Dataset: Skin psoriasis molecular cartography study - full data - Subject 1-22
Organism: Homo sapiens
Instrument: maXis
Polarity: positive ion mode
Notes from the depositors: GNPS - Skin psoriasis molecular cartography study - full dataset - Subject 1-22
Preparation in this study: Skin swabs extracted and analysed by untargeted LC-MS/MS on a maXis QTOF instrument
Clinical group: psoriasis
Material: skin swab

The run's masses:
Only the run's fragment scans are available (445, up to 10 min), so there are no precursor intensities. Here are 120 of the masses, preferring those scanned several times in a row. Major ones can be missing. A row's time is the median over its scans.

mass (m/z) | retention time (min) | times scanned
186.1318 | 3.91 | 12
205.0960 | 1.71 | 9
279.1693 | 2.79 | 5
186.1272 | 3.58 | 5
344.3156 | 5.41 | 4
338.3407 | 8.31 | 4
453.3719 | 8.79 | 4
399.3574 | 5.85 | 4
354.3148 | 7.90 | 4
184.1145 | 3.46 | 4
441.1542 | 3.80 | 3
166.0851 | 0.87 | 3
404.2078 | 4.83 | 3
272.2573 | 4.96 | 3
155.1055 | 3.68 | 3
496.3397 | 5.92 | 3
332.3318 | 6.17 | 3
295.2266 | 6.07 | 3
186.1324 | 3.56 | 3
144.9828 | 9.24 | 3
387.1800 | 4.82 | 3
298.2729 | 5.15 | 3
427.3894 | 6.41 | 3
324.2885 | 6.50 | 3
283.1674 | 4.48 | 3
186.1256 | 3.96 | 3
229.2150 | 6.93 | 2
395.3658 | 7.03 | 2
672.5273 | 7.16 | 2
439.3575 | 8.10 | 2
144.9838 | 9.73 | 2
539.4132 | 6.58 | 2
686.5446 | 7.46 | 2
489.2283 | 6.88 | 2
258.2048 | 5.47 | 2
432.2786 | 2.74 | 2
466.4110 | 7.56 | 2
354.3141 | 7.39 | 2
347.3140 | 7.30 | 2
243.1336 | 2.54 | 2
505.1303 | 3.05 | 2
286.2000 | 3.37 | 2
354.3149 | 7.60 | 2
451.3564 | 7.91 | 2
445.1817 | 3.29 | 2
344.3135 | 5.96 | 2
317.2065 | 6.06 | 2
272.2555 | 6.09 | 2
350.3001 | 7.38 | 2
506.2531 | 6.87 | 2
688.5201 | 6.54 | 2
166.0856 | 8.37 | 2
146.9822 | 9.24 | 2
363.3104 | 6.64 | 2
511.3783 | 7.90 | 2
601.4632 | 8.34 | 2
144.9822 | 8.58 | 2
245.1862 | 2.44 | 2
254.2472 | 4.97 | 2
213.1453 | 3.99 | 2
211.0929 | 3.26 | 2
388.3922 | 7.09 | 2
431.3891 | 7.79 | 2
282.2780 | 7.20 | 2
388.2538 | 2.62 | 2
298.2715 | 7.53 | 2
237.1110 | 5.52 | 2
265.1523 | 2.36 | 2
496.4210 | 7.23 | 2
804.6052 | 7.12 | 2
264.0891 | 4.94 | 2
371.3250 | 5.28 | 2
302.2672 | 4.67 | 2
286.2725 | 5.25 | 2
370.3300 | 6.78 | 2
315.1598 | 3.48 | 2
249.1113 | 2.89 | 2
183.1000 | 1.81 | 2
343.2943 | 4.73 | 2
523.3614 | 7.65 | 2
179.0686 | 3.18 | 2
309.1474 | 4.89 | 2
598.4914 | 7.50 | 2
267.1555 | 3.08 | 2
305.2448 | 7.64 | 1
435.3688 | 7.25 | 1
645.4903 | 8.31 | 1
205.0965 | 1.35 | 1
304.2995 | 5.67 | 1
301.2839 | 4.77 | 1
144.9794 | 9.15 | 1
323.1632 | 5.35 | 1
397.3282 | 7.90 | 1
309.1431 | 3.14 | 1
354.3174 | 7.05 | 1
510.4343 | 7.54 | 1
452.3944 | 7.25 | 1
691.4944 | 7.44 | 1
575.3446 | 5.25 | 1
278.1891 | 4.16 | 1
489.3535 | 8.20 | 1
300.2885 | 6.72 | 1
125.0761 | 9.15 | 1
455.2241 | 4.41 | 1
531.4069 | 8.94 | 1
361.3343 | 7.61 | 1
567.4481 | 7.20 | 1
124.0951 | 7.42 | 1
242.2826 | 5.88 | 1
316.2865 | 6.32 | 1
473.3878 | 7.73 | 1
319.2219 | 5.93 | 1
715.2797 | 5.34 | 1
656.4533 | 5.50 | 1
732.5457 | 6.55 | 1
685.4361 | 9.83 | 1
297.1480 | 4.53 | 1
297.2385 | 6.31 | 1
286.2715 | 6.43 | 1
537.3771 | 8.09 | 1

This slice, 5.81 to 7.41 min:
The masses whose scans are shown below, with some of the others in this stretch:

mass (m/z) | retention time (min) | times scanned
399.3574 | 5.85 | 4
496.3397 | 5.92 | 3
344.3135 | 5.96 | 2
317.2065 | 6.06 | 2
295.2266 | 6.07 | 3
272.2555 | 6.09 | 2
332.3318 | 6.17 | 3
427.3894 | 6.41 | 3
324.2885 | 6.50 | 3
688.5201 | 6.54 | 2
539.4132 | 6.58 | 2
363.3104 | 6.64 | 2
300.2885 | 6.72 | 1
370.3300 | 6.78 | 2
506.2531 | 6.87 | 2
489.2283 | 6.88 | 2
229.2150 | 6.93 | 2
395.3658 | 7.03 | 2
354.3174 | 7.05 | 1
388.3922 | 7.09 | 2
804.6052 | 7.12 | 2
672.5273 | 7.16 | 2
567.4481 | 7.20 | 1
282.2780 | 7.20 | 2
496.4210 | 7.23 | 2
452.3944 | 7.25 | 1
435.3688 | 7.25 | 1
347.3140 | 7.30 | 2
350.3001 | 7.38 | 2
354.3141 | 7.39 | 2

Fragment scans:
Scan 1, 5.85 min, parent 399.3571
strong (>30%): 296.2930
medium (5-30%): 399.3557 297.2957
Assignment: Likely pendecamaine, CCCCCCCCCCCCCCCC(=O)NCCC[N+](C)(C)CC(=O)[O-] or a close isomer (C23H46N2O3, [M+H]+). Estimated probability 0.80. Likely class: Carboxylic acids and derivatives.

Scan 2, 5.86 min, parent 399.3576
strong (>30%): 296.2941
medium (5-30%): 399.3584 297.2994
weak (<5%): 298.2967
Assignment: Likely pendecamaine, CCCCCCCCCCCCCCCC(=O)NCCC[N+](C)(C)CC(=O)[O-] or a close isomer (C23H46N2O3, [M+H]+). Estimated probability 0.80. Likely class: Carboxylic acids and derivatives.

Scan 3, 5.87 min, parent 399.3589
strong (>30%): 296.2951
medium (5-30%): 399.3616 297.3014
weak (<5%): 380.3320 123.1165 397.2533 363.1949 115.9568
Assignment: Likely pendecamaine, CCCCCCCCCCCCCCCC(=O)NCCC[N+](C)(C)CC(=O)[O-] or a close isomer (C23H46N2O3, [M+H]+). Estimated probability 0.79. Likely class: Carboxylic acids and derivatives.

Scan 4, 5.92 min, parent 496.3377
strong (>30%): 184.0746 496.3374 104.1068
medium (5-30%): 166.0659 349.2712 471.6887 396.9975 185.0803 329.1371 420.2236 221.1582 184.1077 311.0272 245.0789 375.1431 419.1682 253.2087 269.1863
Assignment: Fragments: 349.2712 C22H37O3+, 269.1863 C12H30O4P+, 166.0659 C12H8N+, 104.1068 C5H14NO+. lysophosphatidylcholine; LPC 16:0; C24H50NO7P; [M+H]+.

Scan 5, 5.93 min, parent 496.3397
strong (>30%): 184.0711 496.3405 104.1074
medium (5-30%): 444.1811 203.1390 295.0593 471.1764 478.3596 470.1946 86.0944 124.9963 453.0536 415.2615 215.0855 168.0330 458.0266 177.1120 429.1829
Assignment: Fragment formulas: 415.2615 C22H40O5P+, 104.1074 C5H14NO+. Ion formula C24H51NO7P+; adduct and structure open.

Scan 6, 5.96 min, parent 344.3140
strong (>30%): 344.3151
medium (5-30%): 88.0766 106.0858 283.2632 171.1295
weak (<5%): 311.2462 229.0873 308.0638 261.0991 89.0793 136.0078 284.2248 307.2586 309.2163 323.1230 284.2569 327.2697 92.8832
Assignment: Peaks explained: 284.2569 C17H34NO2+, 283.2632 C18H35O2+, 106.0858 C4H12NO2+, 88.0766 C4H10NO+. C20H42NO3+; most likely C20H41NO3 as [M+H]+. No structure assigned.

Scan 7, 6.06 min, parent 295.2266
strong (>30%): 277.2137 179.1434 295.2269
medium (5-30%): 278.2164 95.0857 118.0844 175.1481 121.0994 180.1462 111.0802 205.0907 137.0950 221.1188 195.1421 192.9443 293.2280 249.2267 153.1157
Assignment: Ion formula C18H31O3+; adduct and structure open. Estimated probability 1.00.

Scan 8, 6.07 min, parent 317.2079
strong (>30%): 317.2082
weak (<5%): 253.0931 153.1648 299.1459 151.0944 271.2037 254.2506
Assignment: Losses from the precursor: CH2O2 to 271.2037. Ion formula C18H30NaO3+; adduct and structure open. This ion alone may not settle the call.

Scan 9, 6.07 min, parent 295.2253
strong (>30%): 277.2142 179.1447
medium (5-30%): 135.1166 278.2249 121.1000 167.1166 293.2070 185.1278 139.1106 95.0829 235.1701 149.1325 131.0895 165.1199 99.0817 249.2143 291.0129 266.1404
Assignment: Peaks explained: 277.2142 C18H29O2+, 135.1166 C10H15+. C18H31O3+; most likely C18H30O3 as [M+H]+. No structure assigned. Estimated probability 0.94. Likely class: Fatty Acyls.

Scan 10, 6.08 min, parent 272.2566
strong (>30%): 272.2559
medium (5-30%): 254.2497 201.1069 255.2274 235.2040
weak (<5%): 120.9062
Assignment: Best ion formula, uncertain: C16H34NO2+. This scan alone may not settle the call.

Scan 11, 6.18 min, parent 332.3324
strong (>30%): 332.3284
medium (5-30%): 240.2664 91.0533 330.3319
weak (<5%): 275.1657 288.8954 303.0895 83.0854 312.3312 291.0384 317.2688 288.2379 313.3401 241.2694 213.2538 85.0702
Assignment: Assigned product ions: 91.0533 C7H7+, 83.0854 C6H11+. Ion formula C23H42N+; adduct and structure open.

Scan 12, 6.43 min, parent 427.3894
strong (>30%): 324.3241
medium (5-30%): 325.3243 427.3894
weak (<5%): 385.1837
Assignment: Best ion formula, uncertain: C25H51N2O3+. This scan alone may not settle the call. Estimated probability 0.89.
Possible structures for C25H50N2O3 [M+H]+ (probability):
  carboxymethyl-dimethyl-[3-(octadecanoylamino)propyl]azanium, CCCCCCCCCCCCCCCCCC(=O)NCCC[N+](C)(C)CC(=O)[O-] 35%
  CC(C)CCCCCCCCCCCCCCC(=O)NCCC[N+](C)(C)CC(=O)[O-] 6%
  none of these 59%

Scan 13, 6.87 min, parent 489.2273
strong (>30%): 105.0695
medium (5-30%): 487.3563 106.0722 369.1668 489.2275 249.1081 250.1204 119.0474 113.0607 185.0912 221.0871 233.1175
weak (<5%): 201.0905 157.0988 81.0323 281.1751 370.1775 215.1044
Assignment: Ion formula C30H33O6+; adduct and structure open. This ion alone may not settle the call. Estimated probability 0.90.

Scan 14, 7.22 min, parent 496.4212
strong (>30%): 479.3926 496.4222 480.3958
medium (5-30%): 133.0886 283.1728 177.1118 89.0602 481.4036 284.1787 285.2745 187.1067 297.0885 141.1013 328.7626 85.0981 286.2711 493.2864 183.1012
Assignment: Ion formula C26H58NO7+; adduct and structure open. Estimated probability 0.97. Likely class: Organooxygen compounds.

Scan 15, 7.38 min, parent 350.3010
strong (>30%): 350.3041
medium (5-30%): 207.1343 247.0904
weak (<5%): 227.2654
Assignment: Ion formula C20H41NNaO2+; adduct and structure open. This ion alone may not settle the call. Estimated probability 0.92.

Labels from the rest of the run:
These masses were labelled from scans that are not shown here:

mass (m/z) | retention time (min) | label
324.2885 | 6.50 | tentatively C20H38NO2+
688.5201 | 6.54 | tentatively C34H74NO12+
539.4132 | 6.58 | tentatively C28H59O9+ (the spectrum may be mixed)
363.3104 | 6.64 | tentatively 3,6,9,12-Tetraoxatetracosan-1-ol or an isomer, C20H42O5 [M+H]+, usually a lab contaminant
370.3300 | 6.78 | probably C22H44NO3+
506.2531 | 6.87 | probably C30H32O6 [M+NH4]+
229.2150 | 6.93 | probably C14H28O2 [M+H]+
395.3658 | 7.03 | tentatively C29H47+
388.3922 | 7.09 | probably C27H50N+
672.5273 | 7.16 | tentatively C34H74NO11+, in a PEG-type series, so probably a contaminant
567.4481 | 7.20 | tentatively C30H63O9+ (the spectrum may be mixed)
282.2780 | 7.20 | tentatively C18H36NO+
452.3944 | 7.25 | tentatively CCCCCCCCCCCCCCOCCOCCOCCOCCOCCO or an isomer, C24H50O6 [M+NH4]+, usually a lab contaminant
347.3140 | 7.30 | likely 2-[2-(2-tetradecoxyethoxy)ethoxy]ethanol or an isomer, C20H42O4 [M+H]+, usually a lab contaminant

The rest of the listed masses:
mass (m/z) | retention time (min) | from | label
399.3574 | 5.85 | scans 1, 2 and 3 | likely pendecamaine or an isomer, C23H46N2O3 [M+H]+, usually a lab contaminant
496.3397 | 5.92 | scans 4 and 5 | LPC 16:0, C24H50NO7P [M+H]+
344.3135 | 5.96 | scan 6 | probably C20H41NO3 [M+H]+
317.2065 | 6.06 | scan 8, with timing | probably [M+Na]+ of the molecule that gives 295.2266 (C18H30O3)
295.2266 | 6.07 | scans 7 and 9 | probably C18H30O3 [M+H]+
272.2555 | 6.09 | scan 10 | tentatively C16H34NO2+
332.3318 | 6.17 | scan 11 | probably C23H42N+
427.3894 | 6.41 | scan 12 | tentatively C25H51N2O3+
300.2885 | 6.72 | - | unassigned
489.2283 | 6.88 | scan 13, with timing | probably [M+H]+ of the molecule that gives 506.2531 (C30H32O6)
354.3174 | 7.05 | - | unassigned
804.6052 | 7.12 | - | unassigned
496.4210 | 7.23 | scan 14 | C26H58NO7+, in a PEG-type series, so probably a contaminant
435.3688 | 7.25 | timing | probably [M+H]+ of the molecule that gives 452.3944 (tentatively CCCCCCCCCCCCCCOCCOCCOCCOCCOCCO or an isomer), usually a lab contaminant
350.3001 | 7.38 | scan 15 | probably C20H41NNaO2+
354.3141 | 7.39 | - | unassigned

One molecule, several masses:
- At 6.07 min, 2 masses probably come from one molecule, C18H30O3: 295.2266 [M+H]+ and 317.2065 [M+Na]+.
- At 6.87 min, 2 masses probably come from one molecule, C30H32O6: 506.2531 [M+NH4]+ and 489.2283 [M+H]+.
- At 7.25 min, 2 masses probably come from one molecule, tentatively CCCCCCCCCCCCCCOCCOCCOCCOCCOCCO or an isomer (C24H50O6), usually a lab contaminant: 452.3944 [M+NH4]+ and 435.3688 [M+H]+.